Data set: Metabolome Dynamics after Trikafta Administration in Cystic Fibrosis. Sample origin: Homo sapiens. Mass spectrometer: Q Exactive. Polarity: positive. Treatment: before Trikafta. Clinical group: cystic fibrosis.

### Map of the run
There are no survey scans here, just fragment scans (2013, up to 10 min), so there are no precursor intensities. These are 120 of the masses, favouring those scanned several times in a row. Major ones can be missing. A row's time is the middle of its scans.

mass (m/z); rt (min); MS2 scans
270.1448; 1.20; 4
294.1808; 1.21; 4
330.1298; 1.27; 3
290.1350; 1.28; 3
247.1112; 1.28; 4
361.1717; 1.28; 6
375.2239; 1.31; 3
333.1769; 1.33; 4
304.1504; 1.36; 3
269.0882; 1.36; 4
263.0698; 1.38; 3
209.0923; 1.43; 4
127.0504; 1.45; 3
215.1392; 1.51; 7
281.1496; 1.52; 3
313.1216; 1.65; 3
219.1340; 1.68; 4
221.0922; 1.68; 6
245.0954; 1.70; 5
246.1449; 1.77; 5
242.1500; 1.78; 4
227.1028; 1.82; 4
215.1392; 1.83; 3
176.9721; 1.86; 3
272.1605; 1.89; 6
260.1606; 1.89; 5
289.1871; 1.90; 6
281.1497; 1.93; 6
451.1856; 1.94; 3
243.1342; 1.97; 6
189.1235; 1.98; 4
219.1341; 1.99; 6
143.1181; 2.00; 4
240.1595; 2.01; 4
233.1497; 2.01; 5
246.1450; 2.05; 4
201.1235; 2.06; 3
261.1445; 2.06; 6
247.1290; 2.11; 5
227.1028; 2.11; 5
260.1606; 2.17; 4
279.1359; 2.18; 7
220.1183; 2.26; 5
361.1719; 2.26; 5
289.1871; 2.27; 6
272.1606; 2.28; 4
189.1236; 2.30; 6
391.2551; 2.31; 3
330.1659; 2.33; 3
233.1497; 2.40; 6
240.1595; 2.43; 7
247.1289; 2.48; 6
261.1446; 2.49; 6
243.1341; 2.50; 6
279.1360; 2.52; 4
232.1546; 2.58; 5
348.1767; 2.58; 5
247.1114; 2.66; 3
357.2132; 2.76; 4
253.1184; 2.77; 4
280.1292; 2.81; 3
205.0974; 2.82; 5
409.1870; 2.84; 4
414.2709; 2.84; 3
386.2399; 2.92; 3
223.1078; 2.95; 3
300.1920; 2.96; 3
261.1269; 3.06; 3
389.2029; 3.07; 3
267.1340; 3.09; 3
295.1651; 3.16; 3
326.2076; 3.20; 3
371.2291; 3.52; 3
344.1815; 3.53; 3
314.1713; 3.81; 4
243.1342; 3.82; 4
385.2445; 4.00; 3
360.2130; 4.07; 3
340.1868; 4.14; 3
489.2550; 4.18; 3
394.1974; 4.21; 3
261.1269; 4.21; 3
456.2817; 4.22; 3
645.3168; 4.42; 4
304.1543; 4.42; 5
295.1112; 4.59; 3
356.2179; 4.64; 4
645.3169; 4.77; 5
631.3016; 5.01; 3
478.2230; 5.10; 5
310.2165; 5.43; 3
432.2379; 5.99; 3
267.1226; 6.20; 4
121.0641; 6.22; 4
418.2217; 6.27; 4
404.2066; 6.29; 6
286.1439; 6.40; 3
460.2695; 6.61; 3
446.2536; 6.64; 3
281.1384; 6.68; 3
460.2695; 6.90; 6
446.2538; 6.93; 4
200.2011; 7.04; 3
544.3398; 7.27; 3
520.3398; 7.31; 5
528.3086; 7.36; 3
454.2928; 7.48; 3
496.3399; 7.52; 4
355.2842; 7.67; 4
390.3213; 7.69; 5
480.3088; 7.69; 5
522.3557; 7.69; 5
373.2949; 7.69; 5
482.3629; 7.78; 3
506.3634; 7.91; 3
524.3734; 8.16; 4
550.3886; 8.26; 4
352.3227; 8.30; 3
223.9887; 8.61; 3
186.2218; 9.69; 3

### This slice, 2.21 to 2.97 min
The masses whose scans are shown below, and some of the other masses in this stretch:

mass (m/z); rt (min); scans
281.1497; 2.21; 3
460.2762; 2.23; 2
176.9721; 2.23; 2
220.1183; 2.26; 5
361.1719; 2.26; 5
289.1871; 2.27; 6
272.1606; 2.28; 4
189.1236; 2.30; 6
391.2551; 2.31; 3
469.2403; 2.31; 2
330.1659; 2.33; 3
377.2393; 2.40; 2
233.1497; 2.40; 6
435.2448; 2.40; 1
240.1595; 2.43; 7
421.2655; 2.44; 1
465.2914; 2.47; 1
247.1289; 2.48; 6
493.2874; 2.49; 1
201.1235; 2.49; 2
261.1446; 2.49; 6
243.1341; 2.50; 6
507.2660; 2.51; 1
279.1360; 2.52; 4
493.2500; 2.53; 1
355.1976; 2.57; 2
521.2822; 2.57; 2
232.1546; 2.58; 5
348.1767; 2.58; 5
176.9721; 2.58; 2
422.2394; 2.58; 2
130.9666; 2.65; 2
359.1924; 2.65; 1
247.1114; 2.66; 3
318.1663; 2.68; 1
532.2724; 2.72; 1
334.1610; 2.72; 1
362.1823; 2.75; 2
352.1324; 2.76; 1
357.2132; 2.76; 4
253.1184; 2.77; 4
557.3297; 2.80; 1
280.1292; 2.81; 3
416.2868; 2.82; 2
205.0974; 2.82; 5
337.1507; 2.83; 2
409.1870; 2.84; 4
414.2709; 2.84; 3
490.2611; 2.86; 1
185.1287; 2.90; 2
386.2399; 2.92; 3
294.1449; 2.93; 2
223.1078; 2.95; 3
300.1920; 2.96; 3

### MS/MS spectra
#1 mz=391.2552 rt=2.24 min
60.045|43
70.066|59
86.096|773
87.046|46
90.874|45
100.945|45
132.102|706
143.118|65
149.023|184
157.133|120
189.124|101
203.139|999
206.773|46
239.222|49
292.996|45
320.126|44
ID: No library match. Formula candidates: C17H35N4O6+, score 0.79. If right, neutral C17H34N4O6, [M+H]+. Under C17H35N4O6+: assigned ions: 239.222 C13H27N4+, 203.139 C9H19N2O3+, 189.124 C8H17N2O3+, 157.133 C8H17N2O+, 149.023 C8H5O3+, 143.118 C7H15N2O+, 132.102 C6H14NO2+, 86.096 C5H12N+, 70.066 C4H8N+, 60.045 C2H6NO+.

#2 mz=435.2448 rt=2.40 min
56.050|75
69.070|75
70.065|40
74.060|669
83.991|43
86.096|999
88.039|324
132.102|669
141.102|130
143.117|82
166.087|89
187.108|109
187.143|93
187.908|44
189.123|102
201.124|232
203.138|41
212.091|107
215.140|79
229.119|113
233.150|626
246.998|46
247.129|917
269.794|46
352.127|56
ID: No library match. Formula candidates: C18H35N4O8+, score 0.26. Small ions: 143.117 C7H15N2O+, 141.102 C7H13N2O+, 132.102 C6H14NO2+, 88.039 C3H6NO2+, 86.096 C5H12N+, 74.060 C3H8NO+, 69.070 C5H9+, 56.050 C3H6N+.

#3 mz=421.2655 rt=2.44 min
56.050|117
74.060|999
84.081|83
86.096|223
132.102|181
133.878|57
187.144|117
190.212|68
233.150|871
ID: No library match. Formula candidates: C18H37N4O7+, score 0.63. If right, neutral C18H36N4O7, [M+H]+. Under C18H37N4O7+: assigned product ions: 233.150 C10H21N2O4+, 187.144 C9H19N2O2+, 132.102 C6H14NO2+, 86.096 C5H12N+, 84.081 C5H10N+, 74.060 C3H8NO+, 56.050 C3H6N+.

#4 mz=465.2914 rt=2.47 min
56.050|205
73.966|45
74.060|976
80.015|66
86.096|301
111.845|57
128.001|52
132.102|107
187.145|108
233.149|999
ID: Composition C20H41N4O8+; not identified further. Likely class: Carboxylic acids and derivatives.
Peak assignments:
  233.149 = C10H21N2O4+
  187.145 = C9H19N2O2+
  132.102 = C6H14NO2+
  86.096 = C5H12N+
  74.060 = C3H8NO+
  56.050 = C3H6N+

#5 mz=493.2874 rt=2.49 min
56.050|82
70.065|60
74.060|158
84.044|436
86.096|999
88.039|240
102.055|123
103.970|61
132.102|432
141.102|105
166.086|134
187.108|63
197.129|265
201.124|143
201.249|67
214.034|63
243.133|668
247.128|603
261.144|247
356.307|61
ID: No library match. Formula candidates: C21H41N4O9+, score 0.20. Small ions: 141.102 C7H13N2O+, 132.102 C6H14NO2+, 102.055 C4H8NO2+, 88.039 C3H6NO2+, 86.096 C5H12N+, 84.044 C4H6NO+, 74.060 C3H8NO+, 70.065 C4H8N+, 56.050 C3H6N+.

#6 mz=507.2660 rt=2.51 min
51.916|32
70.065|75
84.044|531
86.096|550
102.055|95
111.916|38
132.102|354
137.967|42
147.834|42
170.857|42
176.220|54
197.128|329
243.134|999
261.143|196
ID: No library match. Formula candidates: C21H39N4O10+, score 0.34. Small ions: 132.102 C6H14NO2+, 102.055 C4H8NO2+, 86.096 C5H12N+, 84.044 C4H6NO+, 70.065 C4H8N+.

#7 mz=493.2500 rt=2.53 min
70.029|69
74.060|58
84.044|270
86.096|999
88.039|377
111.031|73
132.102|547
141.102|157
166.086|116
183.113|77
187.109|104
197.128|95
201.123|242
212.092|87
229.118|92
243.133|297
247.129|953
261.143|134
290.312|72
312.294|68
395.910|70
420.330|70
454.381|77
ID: Likely formula C10H18N2O5 ([2M+H]+, ion C20H37N4O10+). This ion alone may not settle the call.
Peak assignments:
  261.143 = C11H21N2O5+
  247.129 = C10H19N2O5+
  243.133 = C11H19N2O4+
  229.118 = C10H17N2O4+
  212.092 = C10H14NO4+
  201.123 = C9H17N2O3+
  197.128 = C10H17N2O2+
  183.113 = C9H15N2O2+
  166.086 = C9H12NO2+
  141.102 = C7H13N2O+
  132.102 = C6H14NO2+
  88.039 = C3H6NO2+
  86.096 = C5H12N+
  84.044 = C4H6NO+
  74.060 = C3H8NO+
  70.029 = C3H4NO+

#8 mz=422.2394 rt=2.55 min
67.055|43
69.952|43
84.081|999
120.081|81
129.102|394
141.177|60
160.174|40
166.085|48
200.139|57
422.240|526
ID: Likely formula C20H31N5O5 ([M+H]+, ion C20H32N5O5+). Likely class: Polypeptides.
Peak assignments:
  422.240 = C20H32N5O5+ (precursor)
  200.139 = C9H18N3O2+
  129.102 = C6H13N2O+
  120.081 = C8H10N+
  84.081 = C5H10N+
  67.055 = C5H7+

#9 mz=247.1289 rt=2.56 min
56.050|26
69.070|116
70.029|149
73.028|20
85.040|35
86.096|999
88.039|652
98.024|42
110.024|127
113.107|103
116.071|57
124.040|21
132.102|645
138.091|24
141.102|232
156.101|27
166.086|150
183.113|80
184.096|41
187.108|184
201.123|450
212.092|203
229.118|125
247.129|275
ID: Elutes with scan 7, and together they fit one molecule, C10H18N2O5, as [2M+H]+ there and [M+H]+ here. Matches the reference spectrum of aspartylleucine. Formula C10H18N2O5, ion [M+H]+, structure CC(C)CC(NC(=O)C(N)CC(=O)O)C(=O)O. No standard was run, so an isomer is possible. Compound class: Organic acids and derivatives > Carboxylic acids and derivatives.
Peak assignments:
  247.129 = C10H19N2O5+ (precursor)
  229.118 = C10H17N2O4+ (loss of H2O)
  212.092 = C10H14NO4+ (loss of H2O + NH3)
  201.123 = C9H17N2O3+ (loss of CH2O2)
  187.108 = C8H15N2O3+ (loss of C2H4O2)
  184.096 = C9H14NO3+ (loss of CH5NO2)
  183.113 = C9H15N2O2+ (loss of CH2O2 + H2O)
  166.086 = C9H12NO2+
  156.101 = C8H14NO2+ (loss of C2H5NO3)
  141.102 = C7H13N2O+
  132.102 = C6H14NO2+
  124.040 = C6H6NO2+
  116.071 = C5H10NO2+
  113.107 = C6H13N2+
  110.024 = C5H4NO2+
  98.024 = C4H4NO2+
  88.039 = C3H6NO2+
  86.096 = C5H12N+
  85.040 = C3H5N2O+
  70.029 = C3H4NO+
  69.070 = C5H9+
  56.050 = C3H6N+

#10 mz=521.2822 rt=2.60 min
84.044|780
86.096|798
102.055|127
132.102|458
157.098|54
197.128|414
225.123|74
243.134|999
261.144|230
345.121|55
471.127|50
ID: Composition C22H41N4O10+; not identified further. Likely class: Carboxylic acids and derivatives.
Peak assignments:
  261.144 = C11H21N2O5+
  243.134 = C11H19N2O4+
  225.123 = C11H17N2O3+
  197.128 = C10H17N2O2+
  157.098 = C7H13N2O2+
  132.102 = C6H14NO2+
  102.055 = C4H8NO2+
  86.096 = C5H12N+
  84.044 = C4H6NO+

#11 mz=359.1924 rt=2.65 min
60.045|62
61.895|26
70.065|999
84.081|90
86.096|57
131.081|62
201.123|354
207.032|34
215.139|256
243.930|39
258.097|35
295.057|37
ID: Likely formula C15H26N4O6 ([M+H]+, ion C15H27N4O6+).
Peak assignments:
  215.139 = C10H19N2O3+
  201.123 = C9H17N2O3+
  131.081 = C5H11N2O2+
  86.096 = C5H12N+
  84.081 = C5H10N+
  70.065 = C4H8N+
  60.045 = C2H6NO+

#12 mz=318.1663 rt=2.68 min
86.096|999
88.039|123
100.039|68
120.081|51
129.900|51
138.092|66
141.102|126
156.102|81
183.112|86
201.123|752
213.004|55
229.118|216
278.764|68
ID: Likely formula C13H23N3O6 ([M+H]+, ion C13H24N3O6+). Likely class: Polypeptides.
Structure candidates for C13H23N3O6 [M+H]+, most likely first:
  0.12 Asp-Ile-Ala, CCC(C)C(NC(=O)C(N)CC(=O)O)C(=O)NC(C)C(=O)O
  0.11 Asp-Leu-Ala, CC(C)CC(NC(=O)C(N)CC(=O)O)C(=O)NC(C)C(=O)O
  0.77 other
Peak assignments:
  229.118 = C10H17N2O4+ (loss of C3H7NO2)
  201.123 = C9H17N2O3+
  183.112 = C9H15N2O2+
  156.102 = C8H14NO2+
  141.102 = C7H13N2O+
  138.092 = C8H12NO+
  120.081 = C8H10N+
  100.039 = C4H6NO2+
  88.039 = C3H6NO2+
  86.096 = C5H12N+

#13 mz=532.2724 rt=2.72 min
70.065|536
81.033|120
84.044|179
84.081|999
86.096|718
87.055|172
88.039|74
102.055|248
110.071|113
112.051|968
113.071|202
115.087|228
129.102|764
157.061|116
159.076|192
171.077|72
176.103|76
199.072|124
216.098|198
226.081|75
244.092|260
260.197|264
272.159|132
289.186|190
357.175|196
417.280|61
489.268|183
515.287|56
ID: Likely formula C21H37N7O9 ([M+H]+, ion C21H38N7O9+). Likely class: Polypeptides. This scan alone may not settle the call.
Peak assignments:
  489.268 = C20H37N6O8+ (loss of HNCO)
  289.186 = C12H25N4O4+
  272.159 = C10H20N6O3+•
  260.197 = C12H26N3O3+
  244.092 = C9H14N3O5+
  176.103 = C6H14N3O3+
  171.077 = C7H11N2O3+
  159.076 = C6H11N2O3+
  157.061 = C6H9N2O3+
  129.102 = C6H13N2O+
  115.087 = C5H11N2O+
  113.071 = C5H9N2O+
  112.051 = C4H6N3O+
  110.071 = C5H8N3+
  102.055 = C4H8NO2+
  88.039 = C3H6NO2+
  87.055 = C3H7N2O+
  86.096 = C5H12N+
  84.081 = C5H10N+
  84.044 = C4H6NO+
  81.033 = C5H5O+
  70.065 = C4H8N+

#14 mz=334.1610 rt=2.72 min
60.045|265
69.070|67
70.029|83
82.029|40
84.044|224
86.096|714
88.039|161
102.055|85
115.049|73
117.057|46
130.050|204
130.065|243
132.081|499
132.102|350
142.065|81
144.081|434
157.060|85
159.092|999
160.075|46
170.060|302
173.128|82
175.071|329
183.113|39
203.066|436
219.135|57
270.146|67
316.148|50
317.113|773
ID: [M+H]+ of C13H23N3O7; a weak lead is Ser-Asp-Ile, CCC(C)C(NC(=O)C(CC(=O)O)NC(=O)C(N)CO)C(=O)O or something close to it. Likely class: Polypeptides.
Structure candidates for C13H23N3O7 [M+H]+, most likely first:
  0.27 Ser-Asp-Ile, CCC(C)C(NC(=O)C(CC(=O)O)NC(=O)C(N)CO)C(=O)O
  0.07 Ser-Asp-Leu, CC(C)CC(NC(=O)C(CC(=O)O)NC(=O)C(N)CO)C(=O)O
  0.66 other
Peak assignments:
  270.146 = C12H20N3O4+ (loss of CH2O2 + H2O)
  219.135 = C9H19N2O4+
  203.066 = C7H11N2O5+
  175.071 = C6H11N2O4+
  173.128 = C8H17N2O2+
  170.060 = C11H8NO+
  160.075 = C10H10NO+
  159.092 = C10H11N2+
  157.060 = C6H9N2O3+
  144.081 = C10H10N+
  142.065 = C10H8N+
  132.102 = C6H14NO2+
  132.081 = C9H10N+
  130.065 = C9H8N+
  130.050 = C5H8NO3+
  115.049 = C4H7N2O2+
  102.055 = C4H8NO2+
  88.039 = C3H6NO2+
  86.096 = C5H12N+
  84.044 = C4H6NO+
  70.029 = C3H4NO+
  69.070 = C5H9+
  60.045 = C2H6NO+

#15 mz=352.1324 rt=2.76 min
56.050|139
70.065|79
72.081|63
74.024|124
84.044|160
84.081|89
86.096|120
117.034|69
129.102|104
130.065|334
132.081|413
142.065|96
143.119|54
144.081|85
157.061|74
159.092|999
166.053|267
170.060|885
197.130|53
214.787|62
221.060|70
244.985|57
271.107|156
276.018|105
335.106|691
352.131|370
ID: Composition C16H22N3O4S+; not identified further. Likely class: Carboxylic acids and derivatives.
Peak assignments:
  352.131 = C16H22N3O4S+ (precursor)
  335.106 = C16H19N2O4S+ (loss of NH3)
  271.107 = C15H15N2O3+
  221.060 = C15H9O2+
  166.053 = C5H12NO3S+
  159.092 = C10H11N2+
  157.061 = C6H9N2O3+
  144.081 = C10H10N+
  142.065 = C10H8N+
  132.081 = C9H10N+
  130.065 = C9H8N+
  129.102 = C6H13N2O+
  117.034 = C8H5O+
  86.096 = C5H12N+
  84.081 = C5H10N+
  84.044 = C4H6NO+
  74.024 = C2H4NO2+
  72.081 = C4H10N+
  70.065 = C4H8N+
  56.050 = C3H6N+

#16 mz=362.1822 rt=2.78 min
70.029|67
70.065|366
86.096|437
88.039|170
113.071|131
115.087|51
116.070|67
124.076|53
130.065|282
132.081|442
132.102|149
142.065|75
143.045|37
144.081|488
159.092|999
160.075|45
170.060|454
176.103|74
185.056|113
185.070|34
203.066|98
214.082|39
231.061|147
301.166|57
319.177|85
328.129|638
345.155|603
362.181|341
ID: Likely formula C17H23N5O4 ([M+H]+, ion C17H24N5O4+). Likely class: Carboxylic acids and derivatives.
Structure candidates for C17H23N5O4 [M+H]+, most likely first:
  0.22 NC(=O)NCCCC(NC(=O)C(N)Cc1c[nH]c2ccccc12)C(=O)O (in silico)
  0.78 other
Peak assignments:
  362.181 = C17H24N5O4+ (precursor)
  345.155 = C17H21N4O4+ (loss of NH3)
  319.177 = C16H23N4O3+ (loss of HNCO)
  301.166 = C16H21N4O2+ (loss of CH3NO2)
  185.056 = C7H9N2O4+
  176.103 = C6H14N3O3+
  170.060 = C11H8NO+
  160.075 = C10H10NO+
  159.092 = C10H11N2+
  144.081 = C10H10N+
  142.065 = C10H8N+
  132.102 = C6H14NO2+
  132.081 = C9H10N+
  130.065 = C9H8N+
  124.076 = C7H10NO+
  116.070 = C5H10NO2+
  115.087 = C5H11N2O+
  113.071 = C5H9N2O+
  88.039 = C3H6NO2+
  86.096 = C5H12N+
  70.065 = C4H8N+
  70.029 = C3H4NO+

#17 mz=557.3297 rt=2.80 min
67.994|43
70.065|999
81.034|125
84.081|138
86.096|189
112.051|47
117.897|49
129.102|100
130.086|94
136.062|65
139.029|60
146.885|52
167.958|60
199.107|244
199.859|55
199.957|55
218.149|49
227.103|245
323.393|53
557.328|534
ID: Likely formula C25H44N6O8 ([M+H]+, ion C25H45N6O8+). Likely class: Polypeptides.
Peak assignments:
  557.328 = C25H45N6O8+ (precursor)
  227.103 = C10H15N2O4+
  199.107 = C7H13N5O2+•
  136.062 = C5H6N5+
  130.086 = C6H12NO2+
  129.102 = C6H13N2O+
  112.051 = C4H6N3O+
  86.096 = C5H12N+
  84.081 = C5H10N+
  81.034 = C5H5O+
  70.065 = C4H8N+

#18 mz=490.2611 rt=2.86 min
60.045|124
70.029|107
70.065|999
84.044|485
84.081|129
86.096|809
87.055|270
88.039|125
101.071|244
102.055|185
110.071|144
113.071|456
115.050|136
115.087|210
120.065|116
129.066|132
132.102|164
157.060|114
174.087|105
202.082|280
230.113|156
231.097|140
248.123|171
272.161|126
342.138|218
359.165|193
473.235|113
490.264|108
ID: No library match. No confident formula. Mass differences fit NH3 to 473.235. Small ions: 174.087 C6H12N3O3+, 157.060 C6H9N2O3+, 132.102 C6H14NO2+, 129.066 C5H9N2O2+, 120.065 C4H10NO3+, 115.087 C5H11N2O+, 115.050 C4H7N2O2+, 113.071 C5H9N2O+, 110.071 C5H8N3+, 102.055 C4H8NO2+, 101.071 C4H9N2O+, 88.039 C3H6NO2+, 87.055 C3H7N2O+, 86.096 C5H12N+, 84.081 C5H10N+, 84.044 C4H6NO+, 70.065 C4H8N+, 70.029 C3H4NO+, 60.045 C2H6NO+.

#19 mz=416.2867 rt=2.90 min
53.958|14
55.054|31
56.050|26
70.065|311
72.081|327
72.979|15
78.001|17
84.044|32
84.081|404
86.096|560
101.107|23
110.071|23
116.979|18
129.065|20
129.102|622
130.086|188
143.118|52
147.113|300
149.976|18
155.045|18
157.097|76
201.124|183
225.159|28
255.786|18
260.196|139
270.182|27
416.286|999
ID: Likely formula C19H37N5O5 ([M+H]+, ion C19H38N5O5+). Likely class: Polypeptides.
Peak assignments:
  416.286 = C19H38N5O5+ (precursor)
  270.182 = C13H24N3O3+
  260.196 = C12H26N3O3+
  225.159 = C12H21N2O2+
  201.124 = C9H17N2O3+
  157.097 = C7H13N2O2+
  147.113 = C6H15N2O2+
  143.118 = C7H15N2O+
  130.086 = C6H12NO2+
  129.102 = C6H13N2O+
  86.096 = C5H12N+
  84.081 = C5H10N+
  84.044 = C4H6NO+
  72.081 = C4H10N+
  70.065 = C4H8N+
  56.050 = C3H6N+
  55.054 = C4H7+

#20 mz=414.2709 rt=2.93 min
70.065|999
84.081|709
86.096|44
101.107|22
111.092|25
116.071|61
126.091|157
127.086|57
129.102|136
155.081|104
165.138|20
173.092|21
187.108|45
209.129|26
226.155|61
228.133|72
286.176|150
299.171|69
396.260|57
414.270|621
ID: Likely formula C19H35N5O5 ([M+H]+, ion C19H36N5O5+).
Peak assignments:
  414.270 = C19H36N5O5+ (precursor)
  396.260 = C19H34N5O4+ (loss of H2O)
  299.171 = C13H23N4O4+
  286.176 = C13H24N3O4+
  228.133 = C10H18N3O3+
  226.155 = C11H20N3O2+
  187.108 = C8H15N2O3+
  155.081 = C7H11N2O2+
  129.102 = C6H13N2O+
  127.086 = C6H11N2O+
  126.091 = C7H12NO+
  116.071 = C5H10NO2+
  86.096 = C5H12N+
  84.081 = C5H10N+
  70.065 = C4H8N+

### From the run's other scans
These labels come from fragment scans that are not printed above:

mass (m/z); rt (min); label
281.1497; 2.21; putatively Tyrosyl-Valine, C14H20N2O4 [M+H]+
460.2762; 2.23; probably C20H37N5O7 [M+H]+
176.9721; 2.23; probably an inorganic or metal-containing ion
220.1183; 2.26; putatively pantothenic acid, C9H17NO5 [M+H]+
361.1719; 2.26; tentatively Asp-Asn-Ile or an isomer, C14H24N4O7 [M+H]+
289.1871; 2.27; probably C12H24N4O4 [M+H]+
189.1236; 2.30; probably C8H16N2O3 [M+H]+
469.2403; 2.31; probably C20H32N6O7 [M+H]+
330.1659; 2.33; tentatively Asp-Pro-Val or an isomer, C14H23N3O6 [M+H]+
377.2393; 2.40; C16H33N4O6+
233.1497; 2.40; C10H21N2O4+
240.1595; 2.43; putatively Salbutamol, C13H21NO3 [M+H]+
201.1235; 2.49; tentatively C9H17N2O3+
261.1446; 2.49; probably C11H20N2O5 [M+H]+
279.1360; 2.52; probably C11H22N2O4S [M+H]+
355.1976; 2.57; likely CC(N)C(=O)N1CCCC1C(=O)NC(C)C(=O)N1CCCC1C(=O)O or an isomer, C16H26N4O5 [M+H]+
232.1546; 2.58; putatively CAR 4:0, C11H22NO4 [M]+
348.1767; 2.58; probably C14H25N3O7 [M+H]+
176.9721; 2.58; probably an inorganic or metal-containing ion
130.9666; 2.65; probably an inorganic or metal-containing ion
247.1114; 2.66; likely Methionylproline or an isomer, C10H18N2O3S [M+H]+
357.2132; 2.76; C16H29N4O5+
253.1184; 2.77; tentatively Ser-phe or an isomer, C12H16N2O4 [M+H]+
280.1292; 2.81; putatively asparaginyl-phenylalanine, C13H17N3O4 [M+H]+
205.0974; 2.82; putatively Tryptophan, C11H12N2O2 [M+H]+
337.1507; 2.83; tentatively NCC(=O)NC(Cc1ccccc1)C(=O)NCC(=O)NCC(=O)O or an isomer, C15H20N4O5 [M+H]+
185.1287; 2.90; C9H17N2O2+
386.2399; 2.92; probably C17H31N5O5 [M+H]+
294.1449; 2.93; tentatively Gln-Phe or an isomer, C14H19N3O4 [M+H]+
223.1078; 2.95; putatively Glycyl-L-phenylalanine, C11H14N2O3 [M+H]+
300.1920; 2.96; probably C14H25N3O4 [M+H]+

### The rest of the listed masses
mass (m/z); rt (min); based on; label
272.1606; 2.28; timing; probably [M+H-NH3]+ of the molecule that gives 289.1871 (C12H24N4O4)
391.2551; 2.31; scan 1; not assigned
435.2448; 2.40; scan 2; not assigned
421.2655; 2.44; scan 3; not assigned
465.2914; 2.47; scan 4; C20H41N4O8+
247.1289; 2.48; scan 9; putatively aspartylleucine or an isomer, C10H18N2O5 [M+H]+
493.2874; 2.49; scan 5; not assigned
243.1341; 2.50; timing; probably [M+H-H2O]+ of the molecule that gives 261.1446 (C11H20N2O5)
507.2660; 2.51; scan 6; not assigned
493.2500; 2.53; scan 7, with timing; probably [2M+H]+ of the molecule that gives 247.1289 (putatively aspartylleucine or an isomer)
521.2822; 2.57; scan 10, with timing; probably [2M+H]+ of the molecule that gives 261.1446 (C11H20N2O5)
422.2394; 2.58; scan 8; probably C20H31N5O5 [M+H]+
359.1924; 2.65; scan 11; probably C15H26N4O6 [M+H]+
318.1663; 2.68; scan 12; probably C13H23N3O6 [M+H]+
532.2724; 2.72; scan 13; probably C21H37N7O9 [M+H]+
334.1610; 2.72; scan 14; tentatively Ser-Asp-Ile or an isomer, C13H23N3O7 [M+H]+
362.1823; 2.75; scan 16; probably C17H23N5O4 [M+H]+
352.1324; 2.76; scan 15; C16H22N3O4S+
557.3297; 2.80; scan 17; probably C25H44N6O8 [M+H]+
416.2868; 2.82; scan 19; probably C19H37N5O5 [M+H]+
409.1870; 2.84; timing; probably [2M+H]+ of the molecule that gives 205.0974 (putatively Tryptophan)
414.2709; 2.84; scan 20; probably C19H35N5O5 [M+H]+
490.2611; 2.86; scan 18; not assigned

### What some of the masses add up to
- At 2.27 min, 2 masses probably come from one molecule, C12H24N4O4: 289.1871 [M+H]+ and 272.1606 [M+H-NH3]+.
- At 2.48 min, 2 masses probably come from one molecule, putatively aspartylleucine or an isomer (C10H18N2O5): 247.1289 [M+H]+ and 493.2500 [2M+H]+.
- At 2.49 min, 3 masses probably come from one molecule, C11H20N2O5: 261.1446 [M+H]+, 243.1341 [M+H-H2O]+ and 521.2822 [2M+H]+.
- At 2.82 min, 2 masses probably come from one molecule, putatively Tryptophan (C11H12N2O2): 205.0974 [M+H]+ and 409.1870 [2M+H]+.